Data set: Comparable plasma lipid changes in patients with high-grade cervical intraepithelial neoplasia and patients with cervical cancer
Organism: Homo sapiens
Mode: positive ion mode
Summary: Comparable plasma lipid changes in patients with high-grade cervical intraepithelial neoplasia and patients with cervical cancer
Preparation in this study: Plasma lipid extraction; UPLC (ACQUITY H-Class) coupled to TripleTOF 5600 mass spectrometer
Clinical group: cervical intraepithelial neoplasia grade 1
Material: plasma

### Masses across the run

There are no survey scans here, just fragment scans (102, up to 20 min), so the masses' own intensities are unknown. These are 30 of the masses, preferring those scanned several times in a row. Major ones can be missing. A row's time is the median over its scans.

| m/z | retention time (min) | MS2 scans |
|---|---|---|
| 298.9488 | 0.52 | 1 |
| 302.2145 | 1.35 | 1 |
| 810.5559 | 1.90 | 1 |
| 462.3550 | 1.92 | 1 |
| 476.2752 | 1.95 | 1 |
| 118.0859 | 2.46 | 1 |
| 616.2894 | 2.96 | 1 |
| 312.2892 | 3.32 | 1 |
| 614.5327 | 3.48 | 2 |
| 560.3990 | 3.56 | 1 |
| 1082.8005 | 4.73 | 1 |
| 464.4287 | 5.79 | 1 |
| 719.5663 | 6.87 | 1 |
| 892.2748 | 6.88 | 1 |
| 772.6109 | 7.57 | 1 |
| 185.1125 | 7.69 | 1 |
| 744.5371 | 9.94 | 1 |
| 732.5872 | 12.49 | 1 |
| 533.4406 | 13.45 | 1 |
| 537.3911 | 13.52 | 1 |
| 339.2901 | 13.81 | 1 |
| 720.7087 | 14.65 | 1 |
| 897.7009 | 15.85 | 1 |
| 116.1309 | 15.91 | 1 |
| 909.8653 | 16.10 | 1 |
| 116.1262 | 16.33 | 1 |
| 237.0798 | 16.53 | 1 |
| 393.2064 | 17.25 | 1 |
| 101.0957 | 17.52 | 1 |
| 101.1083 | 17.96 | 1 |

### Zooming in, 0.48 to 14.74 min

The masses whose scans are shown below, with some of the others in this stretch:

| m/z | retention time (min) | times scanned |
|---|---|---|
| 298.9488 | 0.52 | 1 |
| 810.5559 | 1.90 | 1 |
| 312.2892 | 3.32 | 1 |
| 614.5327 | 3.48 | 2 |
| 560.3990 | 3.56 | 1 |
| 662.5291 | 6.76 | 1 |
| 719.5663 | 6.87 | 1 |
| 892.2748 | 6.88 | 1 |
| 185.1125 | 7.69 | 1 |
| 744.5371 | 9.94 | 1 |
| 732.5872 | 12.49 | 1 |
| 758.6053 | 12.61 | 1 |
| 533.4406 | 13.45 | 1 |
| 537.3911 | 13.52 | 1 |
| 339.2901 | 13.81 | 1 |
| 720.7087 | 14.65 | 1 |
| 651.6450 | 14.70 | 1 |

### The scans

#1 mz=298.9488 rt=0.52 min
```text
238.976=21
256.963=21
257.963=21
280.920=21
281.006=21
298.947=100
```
Likely inorganic or metal-containing ion.

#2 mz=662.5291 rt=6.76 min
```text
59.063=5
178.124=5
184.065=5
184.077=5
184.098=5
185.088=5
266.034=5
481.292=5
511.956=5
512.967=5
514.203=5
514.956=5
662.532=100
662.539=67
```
Ion formula probably C36H74N2O6P+. What was isolated is the M+1 isotope of that ion.

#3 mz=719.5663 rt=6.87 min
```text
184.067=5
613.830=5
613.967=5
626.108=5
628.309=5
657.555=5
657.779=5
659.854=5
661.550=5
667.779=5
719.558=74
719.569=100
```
Ion formula probably C39H80N2O7P+. A better scan would help confirm this.

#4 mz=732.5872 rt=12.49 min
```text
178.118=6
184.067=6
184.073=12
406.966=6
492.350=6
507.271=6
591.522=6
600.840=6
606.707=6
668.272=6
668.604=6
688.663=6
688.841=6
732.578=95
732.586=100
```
Probably PC O-33:1, C41H82NO7P, as [M+H]+.

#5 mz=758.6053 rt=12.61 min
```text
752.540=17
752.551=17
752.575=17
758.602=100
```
Ion formula probably C43H85NO7P+. A better scan would help confirm this.

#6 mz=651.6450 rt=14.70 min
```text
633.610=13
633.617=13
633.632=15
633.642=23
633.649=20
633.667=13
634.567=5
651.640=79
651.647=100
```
Likely inorganic or metal-containing ion.

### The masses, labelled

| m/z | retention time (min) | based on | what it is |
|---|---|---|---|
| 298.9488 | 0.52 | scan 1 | probably an inorganic or metal-containing ion |
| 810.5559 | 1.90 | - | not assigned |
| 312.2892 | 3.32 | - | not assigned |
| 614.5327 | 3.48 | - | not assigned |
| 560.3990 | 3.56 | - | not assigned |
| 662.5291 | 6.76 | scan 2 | perhaps an isotope peak of C36H74N2O6P+ |
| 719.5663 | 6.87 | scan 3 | tentatively C39H80N2O7P+ |
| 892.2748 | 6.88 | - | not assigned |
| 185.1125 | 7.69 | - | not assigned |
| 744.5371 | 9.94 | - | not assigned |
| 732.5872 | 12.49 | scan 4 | likely PC O-33:1, C41H82NO7P [M+H]+ |
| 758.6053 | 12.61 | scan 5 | tentatively C43H85NO7P+ |
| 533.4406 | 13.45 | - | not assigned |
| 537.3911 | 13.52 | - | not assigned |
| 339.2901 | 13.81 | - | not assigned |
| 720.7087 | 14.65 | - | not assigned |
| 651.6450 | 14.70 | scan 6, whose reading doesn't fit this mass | not assigned |